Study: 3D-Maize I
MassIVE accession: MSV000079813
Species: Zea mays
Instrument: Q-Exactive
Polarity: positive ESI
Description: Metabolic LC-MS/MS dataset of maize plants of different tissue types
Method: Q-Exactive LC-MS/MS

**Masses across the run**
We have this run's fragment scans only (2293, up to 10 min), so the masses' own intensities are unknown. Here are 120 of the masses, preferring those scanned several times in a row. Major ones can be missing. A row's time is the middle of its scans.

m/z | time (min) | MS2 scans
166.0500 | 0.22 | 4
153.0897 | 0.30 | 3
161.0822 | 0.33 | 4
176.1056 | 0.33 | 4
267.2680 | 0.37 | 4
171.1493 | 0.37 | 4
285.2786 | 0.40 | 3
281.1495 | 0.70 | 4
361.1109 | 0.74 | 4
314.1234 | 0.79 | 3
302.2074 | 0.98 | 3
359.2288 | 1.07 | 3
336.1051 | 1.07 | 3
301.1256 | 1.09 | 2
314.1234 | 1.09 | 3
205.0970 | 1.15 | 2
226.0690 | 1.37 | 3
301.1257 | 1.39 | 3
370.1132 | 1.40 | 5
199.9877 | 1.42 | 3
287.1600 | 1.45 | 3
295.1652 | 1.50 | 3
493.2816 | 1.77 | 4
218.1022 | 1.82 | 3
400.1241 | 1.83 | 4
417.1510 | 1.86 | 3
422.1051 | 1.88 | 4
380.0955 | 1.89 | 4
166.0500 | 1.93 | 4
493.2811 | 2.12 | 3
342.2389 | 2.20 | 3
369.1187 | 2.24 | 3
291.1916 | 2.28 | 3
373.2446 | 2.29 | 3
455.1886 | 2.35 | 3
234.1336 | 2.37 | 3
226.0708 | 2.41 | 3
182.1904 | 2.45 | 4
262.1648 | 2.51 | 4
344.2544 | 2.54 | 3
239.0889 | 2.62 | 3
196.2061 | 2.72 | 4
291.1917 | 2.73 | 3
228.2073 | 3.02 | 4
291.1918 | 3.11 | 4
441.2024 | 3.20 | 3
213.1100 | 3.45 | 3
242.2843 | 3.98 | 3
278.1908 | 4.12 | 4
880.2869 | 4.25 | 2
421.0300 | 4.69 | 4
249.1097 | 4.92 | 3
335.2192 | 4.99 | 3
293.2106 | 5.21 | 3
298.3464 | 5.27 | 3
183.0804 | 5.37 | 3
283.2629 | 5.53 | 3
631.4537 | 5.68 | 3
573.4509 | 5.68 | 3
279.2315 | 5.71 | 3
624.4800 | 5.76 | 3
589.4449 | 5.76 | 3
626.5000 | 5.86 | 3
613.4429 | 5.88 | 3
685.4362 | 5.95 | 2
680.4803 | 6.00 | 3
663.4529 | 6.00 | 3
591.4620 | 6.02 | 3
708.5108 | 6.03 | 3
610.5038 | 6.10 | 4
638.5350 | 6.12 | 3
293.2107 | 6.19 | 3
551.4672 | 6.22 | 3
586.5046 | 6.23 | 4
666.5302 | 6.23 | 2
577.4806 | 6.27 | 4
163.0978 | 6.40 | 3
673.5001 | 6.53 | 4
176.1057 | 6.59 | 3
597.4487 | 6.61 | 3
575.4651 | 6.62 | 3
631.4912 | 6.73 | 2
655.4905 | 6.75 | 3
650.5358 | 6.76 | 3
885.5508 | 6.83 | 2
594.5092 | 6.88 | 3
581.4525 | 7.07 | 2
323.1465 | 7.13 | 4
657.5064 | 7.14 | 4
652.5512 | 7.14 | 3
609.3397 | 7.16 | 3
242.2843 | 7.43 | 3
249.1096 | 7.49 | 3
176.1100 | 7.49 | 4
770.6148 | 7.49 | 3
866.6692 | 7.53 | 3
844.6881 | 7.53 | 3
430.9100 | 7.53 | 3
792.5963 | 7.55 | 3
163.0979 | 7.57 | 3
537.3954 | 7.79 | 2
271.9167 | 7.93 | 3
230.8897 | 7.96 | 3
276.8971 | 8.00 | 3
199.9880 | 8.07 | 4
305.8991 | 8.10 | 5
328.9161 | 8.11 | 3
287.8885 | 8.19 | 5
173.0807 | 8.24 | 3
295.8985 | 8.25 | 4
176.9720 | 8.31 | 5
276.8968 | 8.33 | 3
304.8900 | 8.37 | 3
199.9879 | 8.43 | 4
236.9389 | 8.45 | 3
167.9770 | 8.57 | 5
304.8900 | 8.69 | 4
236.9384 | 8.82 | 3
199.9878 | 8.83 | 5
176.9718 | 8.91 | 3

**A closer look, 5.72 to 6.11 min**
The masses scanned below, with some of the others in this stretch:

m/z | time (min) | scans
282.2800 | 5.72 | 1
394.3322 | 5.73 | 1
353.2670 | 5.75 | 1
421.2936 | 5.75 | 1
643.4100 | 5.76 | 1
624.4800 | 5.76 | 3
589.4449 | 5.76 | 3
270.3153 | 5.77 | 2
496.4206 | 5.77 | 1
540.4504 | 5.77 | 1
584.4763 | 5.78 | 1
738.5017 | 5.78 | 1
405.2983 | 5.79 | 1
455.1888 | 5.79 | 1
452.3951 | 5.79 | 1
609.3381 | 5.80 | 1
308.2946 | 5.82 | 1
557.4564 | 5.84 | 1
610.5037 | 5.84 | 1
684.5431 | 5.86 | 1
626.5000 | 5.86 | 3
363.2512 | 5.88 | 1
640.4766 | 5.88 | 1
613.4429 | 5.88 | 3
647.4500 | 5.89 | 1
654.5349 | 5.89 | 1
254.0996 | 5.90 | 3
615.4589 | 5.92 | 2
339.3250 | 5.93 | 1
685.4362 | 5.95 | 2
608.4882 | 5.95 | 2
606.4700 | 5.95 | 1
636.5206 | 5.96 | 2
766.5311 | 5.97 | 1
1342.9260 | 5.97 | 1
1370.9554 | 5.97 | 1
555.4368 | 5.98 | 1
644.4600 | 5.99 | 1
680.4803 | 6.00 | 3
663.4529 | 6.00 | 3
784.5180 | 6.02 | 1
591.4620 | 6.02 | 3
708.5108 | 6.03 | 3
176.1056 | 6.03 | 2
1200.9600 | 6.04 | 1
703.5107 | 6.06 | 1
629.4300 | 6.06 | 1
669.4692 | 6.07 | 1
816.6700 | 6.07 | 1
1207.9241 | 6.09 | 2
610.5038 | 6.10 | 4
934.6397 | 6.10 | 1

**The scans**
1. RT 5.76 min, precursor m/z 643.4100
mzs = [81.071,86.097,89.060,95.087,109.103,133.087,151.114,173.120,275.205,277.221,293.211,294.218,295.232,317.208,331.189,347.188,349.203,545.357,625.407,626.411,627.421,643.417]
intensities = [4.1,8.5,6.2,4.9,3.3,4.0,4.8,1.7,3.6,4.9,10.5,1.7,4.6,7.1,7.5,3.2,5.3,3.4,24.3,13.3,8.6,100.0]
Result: Fragments with one fitting formula: 89.060 C4H9O2+, 86.097 C5H12N+. Possible markers: 89.060 (polyethylene glycol unit), 86.097 (leucine or isoleucine immonium). No formula scored well. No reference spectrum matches.

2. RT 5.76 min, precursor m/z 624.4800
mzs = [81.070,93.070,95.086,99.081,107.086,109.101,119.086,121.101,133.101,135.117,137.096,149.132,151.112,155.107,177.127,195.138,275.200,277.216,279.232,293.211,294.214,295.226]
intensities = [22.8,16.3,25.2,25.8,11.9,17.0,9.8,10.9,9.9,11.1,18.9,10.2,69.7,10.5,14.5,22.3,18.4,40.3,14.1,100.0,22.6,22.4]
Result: Fragments with one fitting formula: 149.132 C11H17+, 135.117 C10H15+, 133.101 C10H13+, 121.101 C9H13+, 119.086 C9H11+, 109.101 C8H13+, 107.086 C8H11+, 99.081 C6H11O+, 95.086 C7H11+, 93.070 C7H9+, 81.070 C6H9+. No formula scored well. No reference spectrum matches.

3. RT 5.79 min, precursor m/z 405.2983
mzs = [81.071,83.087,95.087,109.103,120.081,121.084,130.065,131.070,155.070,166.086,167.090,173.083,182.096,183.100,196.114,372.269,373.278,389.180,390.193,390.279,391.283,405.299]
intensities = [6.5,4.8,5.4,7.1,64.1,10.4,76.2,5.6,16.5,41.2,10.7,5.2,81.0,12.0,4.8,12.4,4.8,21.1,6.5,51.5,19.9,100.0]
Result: Fragments with one fitting formula: 173.083 C9H9N4+, 130.065 C9H8N+, 120.081 C8H10N+. Possible markers: 130.065 (indole methylene), 120.081 (phenylalanine immonium). No formula scored well. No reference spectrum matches.

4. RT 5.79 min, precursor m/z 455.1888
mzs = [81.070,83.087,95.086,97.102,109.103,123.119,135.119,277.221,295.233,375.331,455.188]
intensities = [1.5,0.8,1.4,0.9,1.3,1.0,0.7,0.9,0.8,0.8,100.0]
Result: Ion formula C20H32NaO10+; adduct and structure open. This ion alone may not settle the call.

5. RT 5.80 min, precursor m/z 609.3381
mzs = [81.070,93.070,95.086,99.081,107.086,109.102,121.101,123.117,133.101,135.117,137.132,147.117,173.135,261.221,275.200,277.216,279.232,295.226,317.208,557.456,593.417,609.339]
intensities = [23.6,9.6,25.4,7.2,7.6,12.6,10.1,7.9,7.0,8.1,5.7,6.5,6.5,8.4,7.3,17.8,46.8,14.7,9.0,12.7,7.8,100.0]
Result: Best ion formula, uncertain: C34H50NaO8+. This ion alone may not settle the call. Estimated probability 0.73.
Peaks:
- 81.070 C6H9+
- 93.070 C7H9+
- 95.086 C7H11+
- 99.081 C6H11O+
- 107.086 C8H11+
- 109.102 C8H13+
- 121.101 C9H13+
- 123.117 C9H15+
- 133.101 C10H13+
- 135.117 C10H15+
- 137.132 C10H17+
- 147.117 C11H15+
- 261.221 C18H29O+
- 275.200 C18H27O2+
- 295.226 C16H32NaO3+
- 317.208 C18H30NaO3+
- 609.339 C34H50NaO8+ (precursor)

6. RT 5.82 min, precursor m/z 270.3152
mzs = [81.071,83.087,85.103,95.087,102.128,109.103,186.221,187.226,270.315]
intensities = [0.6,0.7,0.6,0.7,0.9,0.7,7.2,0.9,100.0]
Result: Ion formula C18H40N+; adduct and structure open. Estimated probability 0.98. Likely class: Organonitrogen compounds. A better scan would help confirm this.
Peaks:
- 102.128 C6H16N+
- 186.221 C12H28N+ (C6H12 lost)
- 270.315 C18H40N+ (precursor)

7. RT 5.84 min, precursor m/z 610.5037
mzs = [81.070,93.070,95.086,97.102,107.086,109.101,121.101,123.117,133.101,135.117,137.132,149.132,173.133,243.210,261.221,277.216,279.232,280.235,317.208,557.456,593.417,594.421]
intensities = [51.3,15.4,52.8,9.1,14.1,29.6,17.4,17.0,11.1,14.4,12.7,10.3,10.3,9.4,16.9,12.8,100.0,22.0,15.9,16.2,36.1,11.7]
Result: Ion C36H68NO6+, likely [M+NH4]+ of C36H64O6; structure open. Estimated probability 0.82.
Peaks:
- 81.070 C6H9+
- 93.070 C7H9+
- 95.086 C7H11+
- 97.102 C7H13+
- 107.086 C8H11+
- 109.101 C8H13+
- 121.101 C9H13+
- 123.117 C9H15+
- 133.101 C10H13+
- 135.117 C10H15+
- 137.132 C10H17+
- 149.132 C11H17+
- 173.133 C13H17+
- 261.221 C18H29O+
- 277.216 C18H29O2+
- 557.456 C36H61O4+ (2 H2O + NH3 lost)

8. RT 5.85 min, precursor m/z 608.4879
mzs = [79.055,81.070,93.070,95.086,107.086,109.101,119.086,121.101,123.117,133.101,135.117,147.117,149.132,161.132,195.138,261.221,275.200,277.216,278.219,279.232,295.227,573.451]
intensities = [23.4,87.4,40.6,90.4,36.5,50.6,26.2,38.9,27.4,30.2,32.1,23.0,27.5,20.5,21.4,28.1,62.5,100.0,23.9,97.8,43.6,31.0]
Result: Best ion formula, uncertain: C36H66NO6+.
Peaks:
- 79.055 C6H7+
- 81.070 C6H9+
- 93.070 C7H9+
- 95.086 C7H11+
- 107.086 C8H11+
- 109.101 C8H13+
- 119.086 C9H11+
- 121.101 C9H13+
- 123.117 C9H15+
- 133.101 C10H13+
- 135.117 C10H15+
- 147.117 C11H15+
- 149.132 C11H17+
- 161.132 C12H17+
- 195.138 C12H19O2+
- 261.221 C18H29O+
- 275.200 C18H27O2+
- 277.216 C18H29O2+
- 295.227 C18H31O3+
- 573.451 C36H61O5+ (H2O + NH3 lost)

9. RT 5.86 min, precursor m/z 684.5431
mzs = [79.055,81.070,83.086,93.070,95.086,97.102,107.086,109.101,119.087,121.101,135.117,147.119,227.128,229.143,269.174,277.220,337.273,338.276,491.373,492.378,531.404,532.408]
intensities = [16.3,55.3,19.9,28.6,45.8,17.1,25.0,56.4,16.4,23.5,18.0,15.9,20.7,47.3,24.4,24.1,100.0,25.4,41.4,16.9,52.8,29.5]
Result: Fragments with one fitting formula: 135.117 C10H15+, 121.101 C9H13+, 109.101 C8H13+, 107.086 C8H11+, 97.102 C7H13+, 95.086 C7H11+, 93.070 C7H9+, 83.086 C6H11+, 81.070 C6H9+, 79.055 C6H7+. No formula scored well. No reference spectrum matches.

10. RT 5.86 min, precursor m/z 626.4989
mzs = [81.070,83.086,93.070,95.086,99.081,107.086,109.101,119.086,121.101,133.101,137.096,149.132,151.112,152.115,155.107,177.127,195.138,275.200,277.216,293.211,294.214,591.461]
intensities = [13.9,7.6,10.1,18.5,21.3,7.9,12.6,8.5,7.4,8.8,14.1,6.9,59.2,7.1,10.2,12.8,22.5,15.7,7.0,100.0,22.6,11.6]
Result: Ion C36H68NO7+, likely [M+NH4]+ of C36H64O7; structure open. This ion alone may not settle the call. Estimated probability 0.87.
Peaks:
- 81.070 C6H9+
- 83.086 C6H11+
- 93.070 C7H9+
- 95.086 C7H11+
- 99.081 C6H11O+
- 107.086 C8H11+
- 109.101 C8H13+
- 119.086 C9H11+
- 121.101 C9H13+
- 133.101 C10H13+
- 137.096 C9H13O+
- 149.132 C11H17+
- 151.112 C10H15O+
- 155.107 C9H15O2+
- 177.127 C12H17O+
- 195.138 C12H19O2+
- 591.461 C36H63O6+ (H2O + NH3 lost)

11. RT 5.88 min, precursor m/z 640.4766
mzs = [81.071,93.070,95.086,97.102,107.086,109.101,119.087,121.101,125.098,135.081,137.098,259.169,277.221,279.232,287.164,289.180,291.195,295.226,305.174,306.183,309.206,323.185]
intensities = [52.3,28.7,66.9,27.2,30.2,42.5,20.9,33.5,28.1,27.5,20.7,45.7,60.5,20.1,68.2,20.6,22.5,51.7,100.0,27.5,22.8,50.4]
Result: Fragments with one fitting formula: 135.081 C9H11O+, 121.101 C9H13+, 109.101 C8H13+, 107.086 C8H11+, 97.102 C7H13+, 95.086 C7H11+, 93.070 C7H9+, 81.071 C6H9+. No formula scored well. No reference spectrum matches.

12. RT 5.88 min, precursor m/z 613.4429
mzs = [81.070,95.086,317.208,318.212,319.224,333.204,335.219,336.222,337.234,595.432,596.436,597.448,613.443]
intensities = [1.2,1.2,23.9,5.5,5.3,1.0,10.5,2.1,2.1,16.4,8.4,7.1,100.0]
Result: Ion C36H62NaO6+, likely [M+Na]+ of C36H62O6; structure open.

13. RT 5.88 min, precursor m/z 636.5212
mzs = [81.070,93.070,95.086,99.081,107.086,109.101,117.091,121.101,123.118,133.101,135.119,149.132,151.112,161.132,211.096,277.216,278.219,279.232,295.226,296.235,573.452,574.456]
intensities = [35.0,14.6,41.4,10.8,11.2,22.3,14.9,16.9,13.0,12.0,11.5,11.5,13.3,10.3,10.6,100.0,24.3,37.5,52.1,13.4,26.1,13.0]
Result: Fragments with one fitting formula: 161.132 C12H17+, 151.112 C10H15O+, 149.132 C11H17+, 133.101 C10H13+, 121.101 C9H13+, 117.091 C6H13O2+, 109.101 C8H13+, 107.086 C8H11+, 99.081 C6H11O+, 95.086 C7H11+, 93.070 C7H9+, 81.070 C6H9+. No formula scored well. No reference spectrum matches.

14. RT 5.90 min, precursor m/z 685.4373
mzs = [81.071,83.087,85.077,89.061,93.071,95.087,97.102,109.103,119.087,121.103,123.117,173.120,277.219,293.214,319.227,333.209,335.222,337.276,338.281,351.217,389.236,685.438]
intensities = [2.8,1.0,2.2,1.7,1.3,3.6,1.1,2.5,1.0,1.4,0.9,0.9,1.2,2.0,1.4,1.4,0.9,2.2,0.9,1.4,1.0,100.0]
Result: Best ion formula, uncertain: C42H63NaO4P+. This ion alone may not settle the call.

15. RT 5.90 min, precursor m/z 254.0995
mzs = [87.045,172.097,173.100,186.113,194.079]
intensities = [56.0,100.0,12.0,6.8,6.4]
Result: [M+Na]+ of C10H17NO5; best candidate, uncertain: 2-[acetyl(2-acetyloxyethyl)amino]ethyl acetate, CC(=O)OCCN(CCOC(C)=O)C(C)=O. Estimated probability 0.65. Likely class: Carboxylic acids and derivatives.
Chance of each structure for C10H17NO5 [M+Na]+:
- 2-[acetyl(2-acetyloxyethyl)amino]ethyl acetate, CC(=O)OCCN(CCOC(C)=O)C(C)=O: 65%
- other: 35%
Peaks:
- 87.045 C4H7O2+
- 172.097 C8H14NO3+ (C2H3NaO2 lost)
- 186.113 C9H16NO3+ (CHNaO2 lost)
- 194.079 C8H13NNaO3+ (C2H4O2 lost)

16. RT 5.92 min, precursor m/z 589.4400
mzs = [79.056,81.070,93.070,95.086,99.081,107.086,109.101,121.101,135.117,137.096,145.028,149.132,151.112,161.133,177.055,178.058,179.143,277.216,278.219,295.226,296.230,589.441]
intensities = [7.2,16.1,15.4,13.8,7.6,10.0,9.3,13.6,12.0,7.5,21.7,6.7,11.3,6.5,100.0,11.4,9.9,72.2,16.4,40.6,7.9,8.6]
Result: Fragments with one fitting formula: 161.133 C12H17+, 151.112 C10H15O+, 149.132 C11H17+, 137.096 C9H13O+, 135.117 C10H15+, 121.101 C9H13+, 109.101 C8H13+, 107.086 C8H11+, 99.081 C6H11O+, 95.086 C7H11+, 93.070 C7H9+, 81.070 C6H9+. No formula scored well. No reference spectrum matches.

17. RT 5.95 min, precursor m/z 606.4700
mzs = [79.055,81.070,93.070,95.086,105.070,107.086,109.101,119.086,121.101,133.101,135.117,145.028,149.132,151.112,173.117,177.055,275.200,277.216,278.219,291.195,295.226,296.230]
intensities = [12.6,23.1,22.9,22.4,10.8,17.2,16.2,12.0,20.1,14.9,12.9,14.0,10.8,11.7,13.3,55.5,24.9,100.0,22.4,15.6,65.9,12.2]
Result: Best ion formula, uncertain: C36H64NO6+. Estimated probability 0.78.
Peaks:
- 79.055 C6H7+
- 81.070 C6H9+
- 93.070 C7H9+
- 95.086 C7H11+
- 105.070 C8H9+
- 107.086 C8H11+
- 109.101 C8H13+
- 119.086 C9H11+
- 121.101 C9H13+
- 133.101 C10H13+
- 135.117 C10H15+
- 145.028 C9H5O2+
- 149.132 C11H17+
- 151.112 C10H15O+
- 173.117 C9H17O3+
- 177.055 C10H9O3+
- 275.200 C18H27O2+
- 277.216 C18H29O2+
- 291.195 C18H27O3+
- 295.226 C18H31O3+

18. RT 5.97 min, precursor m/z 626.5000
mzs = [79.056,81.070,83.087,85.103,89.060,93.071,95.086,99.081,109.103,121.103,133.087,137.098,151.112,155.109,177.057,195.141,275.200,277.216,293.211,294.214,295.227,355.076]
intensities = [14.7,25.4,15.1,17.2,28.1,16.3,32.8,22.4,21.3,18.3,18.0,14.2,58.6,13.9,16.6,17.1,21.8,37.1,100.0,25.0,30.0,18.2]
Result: Best ion formula, uncertain: C36H68NO7+. This ion alone may not settle the call. Estimated probability 0.52.
Peaks:
- 81.070 C6H9+
- 95.086 C7H11+
- 99.081 C6H11O+
- 151.112 C10H15O+
- 177.057 C13H7N+•
- 277.216 C18H29O2+
- 293.211 C18H29O3+
- 295.227 C18H31O3+

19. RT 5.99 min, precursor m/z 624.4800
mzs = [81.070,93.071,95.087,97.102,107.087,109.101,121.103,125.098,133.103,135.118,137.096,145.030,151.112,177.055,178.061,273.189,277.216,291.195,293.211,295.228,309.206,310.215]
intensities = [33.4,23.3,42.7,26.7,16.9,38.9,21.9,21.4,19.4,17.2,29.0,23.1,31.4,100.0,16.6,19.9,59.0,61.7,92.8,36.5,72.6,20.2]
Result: Fragments with one fitting formula: 151.112 C10H15O+, 137.096 C9H13O+, 109.101 C8H13+, 97.102 C7H13+, 81.070 C6H9+. No formula scored well. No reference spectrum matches.

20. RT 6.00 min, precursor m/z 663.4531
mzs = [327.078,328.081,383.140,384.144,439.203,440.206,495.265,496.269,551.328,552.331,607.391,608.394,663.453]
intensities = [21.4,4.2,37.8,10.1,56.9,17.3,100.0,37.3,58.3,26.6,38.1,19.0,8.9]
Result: [M+H]+, C42H63O4P, CC(C)(C)c1ccc(OP(=O)(Oc2ccc(C(C)(C)C)cc2C(C)(C)C)Oc2ccc(C(C)(C)C)cc2C(C)(C)C)c(C(C)(C)C)c1, Tris(2,4-di-tert-butylphenyl)phosphate [level 2] Isomers are not excluded.
Peaks:
- 383.140 C22H24O4P+
- 439.203 C26H32O4P+
- 495.265 C30H40O4P+
- 551.328 C34H48O4P+
- 607.391 C38H56O4P+ (C4H8 lost)
- 663.453 C42H64O4P+ (precursor)

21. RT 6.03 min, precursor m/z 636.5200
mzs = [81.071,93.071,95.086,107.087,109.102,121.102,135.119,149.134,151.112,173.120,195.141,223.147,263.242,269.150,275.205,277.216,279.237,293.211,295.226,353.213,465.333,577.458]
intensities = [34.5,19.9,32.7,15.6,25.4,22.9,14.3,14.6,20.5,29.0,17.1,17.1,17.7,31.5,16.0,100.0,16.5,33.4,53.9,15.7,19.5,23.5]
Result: Fragments with one fitting formula: 151.112 C10H15O+, 121.102 C9H13+, 109.102 C8H13+, 95.086 C7H11+, 81.071 C6H9+. No formula scored well. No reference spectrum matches.

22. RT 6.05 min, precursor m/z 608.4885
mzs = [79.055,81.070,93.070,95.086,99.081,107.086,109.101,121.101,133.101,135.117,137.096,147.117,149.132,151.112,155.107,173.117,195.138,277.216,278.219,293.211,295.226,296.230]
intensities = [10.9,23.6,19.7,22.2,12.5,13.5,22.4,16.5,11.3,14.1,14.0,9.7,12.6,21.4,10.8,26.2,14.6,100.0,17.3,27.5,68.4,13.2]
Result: Elutes with scan 12, and together they fit one molecule, C36H62O6, as [M+Na]+ there and [M+NH4]+ here. The ion is then C36H66NO6+.
Peaks:
- 79.055 C6H7+
- 81.070 C6H9+
- 93.070 C7H9+
- 95.086 C7H11+
- 99.081 C6H11O+
- 107.086 C8H11+
- 109.101 C8H13+
- 121.101 C9H13+
- 133.101 C10H13+
- 135.117 C10H15+
- 137.096 C9H13O+
- 147.117 C11H15+
- 149.132 C11H17+
- 151.112 C10H15O+
- 155.107 C9H15O2+
- 173.117 C9H17O3+
- 195.138 C12H19O2+
- 277.216 C18H29O2+
- 295.226 C18H31O3+

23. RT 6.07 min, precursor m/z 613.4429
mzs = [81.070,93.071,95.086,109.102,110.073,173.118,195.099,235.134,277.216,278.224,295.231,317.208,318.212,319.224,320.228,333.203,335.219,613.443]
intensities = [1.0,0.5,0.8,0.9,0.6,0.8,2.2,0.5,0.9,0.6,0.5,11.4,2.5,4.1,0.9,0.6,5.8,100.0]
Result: Ion C36H62NaO6+, likely [M+Na]+ of C36H62O6; structure open. Estimated probability 0.73.
Peaks:
- 81.070 C6H9+
- 95.086 C7H11+
- 109.102 C8H13+
- 173.118 C9H17O3+
- 195.099 C9H16NaO3+
- 235.134 C14H19O3+
- 277.216 C18H29O2+
- 317.208 C18H30NaO3+
- 335.219 C18H32NaO4+
- 613.443 C36H62NaO6+ (precursor)

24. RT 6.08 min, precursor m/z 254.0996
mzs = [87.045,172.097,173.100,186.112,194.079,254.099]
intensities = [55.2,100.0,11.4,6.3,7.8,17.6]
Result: [M+Na]+ of C10H17NO5; best candidate, uncertain: 2-[acetyl(2-acetyloxyethyl)amino]ethyl acetate, CC(=O)OCCN(CCOC(C)=O)C(C)=O. Estimated probability 0.65. Likely class: Carboxylic acids and derivatives.
Chance of each structure for C10H17NO5 [M+Na]+:
- 2-[acetyl(2-acetyloxyethyl)amino]ethyl acetate, CC(=O)OCCN(CCOC(C)=O)C(C)=O: 65%
- other: 35%
Peaks:
- 87.045 C4H7O2+
- 172.097 C8H14NO3+ (C2H3NaO2 lost)
- 186.112 C9H16NO3+ (CHNaO2 lost)
- 194.079 C8H13NNaO3+ (C2H4O2 lost)
- 254.099 C10H17NNaO5+ (precursor)

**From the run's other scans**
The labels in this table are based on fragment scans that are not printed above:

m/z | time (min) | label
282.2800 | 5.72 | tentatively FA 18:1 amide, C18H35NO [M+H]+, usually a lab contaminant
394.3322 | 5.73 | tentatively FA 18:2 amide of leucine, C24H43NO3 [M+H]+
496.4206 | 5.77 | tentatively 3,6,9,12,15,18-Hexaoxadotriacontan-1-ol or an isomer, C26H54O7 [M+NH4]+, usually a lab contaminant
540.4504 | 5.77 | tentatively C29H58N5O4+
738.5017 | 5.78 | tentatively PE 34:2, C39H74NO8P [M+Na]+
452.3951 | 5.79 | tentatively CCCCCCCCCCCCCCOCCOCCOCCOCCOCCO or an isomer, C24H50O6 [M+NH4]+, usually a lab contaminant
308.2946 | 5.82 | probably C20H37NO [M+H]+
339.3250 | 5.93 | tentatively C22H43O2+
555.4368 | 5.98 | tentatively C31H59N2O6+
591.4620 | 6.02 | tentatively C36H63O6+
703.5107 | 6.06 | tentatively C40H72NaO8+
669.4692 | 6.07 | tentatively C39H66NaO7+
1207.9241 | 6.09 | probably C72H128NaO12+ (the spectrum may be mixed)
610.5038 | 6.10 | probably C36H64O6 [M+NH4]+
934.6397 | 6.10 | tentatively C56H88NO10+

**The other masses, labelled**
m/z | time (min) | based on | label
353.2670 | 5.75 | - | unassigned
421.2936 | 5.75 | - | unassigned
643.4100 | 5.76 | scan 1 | unassigned
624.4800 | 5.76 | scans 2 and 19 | unassigned
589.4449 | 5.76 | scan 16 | unassigned
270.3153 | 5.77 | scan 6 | probably C18H40N+
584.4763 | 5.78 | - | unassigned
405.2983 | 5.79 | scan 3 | unassigned
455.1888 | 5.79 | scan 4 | probably C20H32NaO10+
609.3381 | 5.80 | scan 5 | tentatively C34H50NaO8+
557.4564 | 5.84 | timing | probably [M+H-2H2O]+ of the molecule that gives 610.5037 (C36H64O6)
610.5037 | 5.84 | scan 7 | probably C36H64O6 [M+NH4]+
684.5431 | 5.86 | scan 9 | unassigned
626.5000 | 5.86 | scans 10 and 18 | probably C36H64O7 [M+NH4]+
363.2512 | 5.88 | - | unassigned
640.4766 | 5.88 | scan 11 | unassigned
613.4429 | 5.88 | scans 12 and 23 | probably C36H62O6 [M+Na]+
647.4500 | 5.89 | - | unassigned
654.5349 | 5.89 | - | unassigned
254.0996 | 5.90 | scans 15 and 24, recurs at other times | tentatively 2-[acetyl(2-acetyloxyethyl)amino]ethyl acetate, C10H17NO5 [M+Na]+, usually a lab contaminant (perhaps background, or a peak's tail)
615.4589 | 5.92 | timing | probably [M+Na]+ of the molecule that gives 610.5037 (C36H64O6)
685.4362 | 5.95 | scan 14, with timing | probably [M+Na]+ of the molecule that gives 663.4529 (putatively Tris(2,4-di-tert-butylphenyl)phosphate), usually a lab contaminant
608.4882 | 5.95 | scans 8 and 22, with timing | probably [M+NH4]+ of the molecule that gives 613.4429 (C36H62O6)
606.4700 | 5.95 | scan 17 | tentatively C36H64NO6+
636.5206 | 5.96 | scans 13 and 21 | unassigned
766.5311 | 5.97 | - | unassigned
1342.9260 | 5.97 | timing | probably [2M+NH4]+ of the molecule that gives 663.4529 (putatively Tris(2,4-di-tert-butylphenyl)phosphate), usually a lab contaminant
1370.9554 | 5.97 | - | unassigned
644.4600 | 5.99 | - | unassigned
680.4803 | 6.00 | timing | probably [M+NH4]+ of the molecule that gives 663.4529 (putatively Tris(2,4-di-tert-butylphenyl)phosphate), usually a lab contaminant
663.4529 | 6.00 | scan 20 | putatively Tris(2,4-di-tert-butylphenyl)phosphate, C42H63O4P [M+H]+, usually a lab contaminant
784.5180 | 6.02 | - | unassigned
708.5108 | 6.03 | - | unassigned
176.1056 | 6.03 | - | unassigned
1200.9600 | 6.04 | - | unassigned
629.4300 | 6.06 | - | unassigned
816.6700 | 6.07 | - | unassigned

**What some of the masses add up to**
- At 5.84 min, 3 masses probably come from one molecule, C36H64O6: 610.5037 [M+NH4]+, 615.4589 [M+Na]+ and 557.4564 [M+H-2H2O]+.
- At 5.88 min, 2 masses probably come from one molecule, C36H62O6: 613.4429 [M+Na]+ and 608.4882 [M+NH4]+.
- At 6.00 min, 4 masses probably come from one molecule, putatively Tris(2,4-di-tert-butylphenyl)phosphate (C42H63O4P), usually a lab contaminant: 663.4529 [M+H]+, 685.4362 [M+Na]+, 680.4803 [M+NH4]+ and 1342.9260 [2M+NH4]+.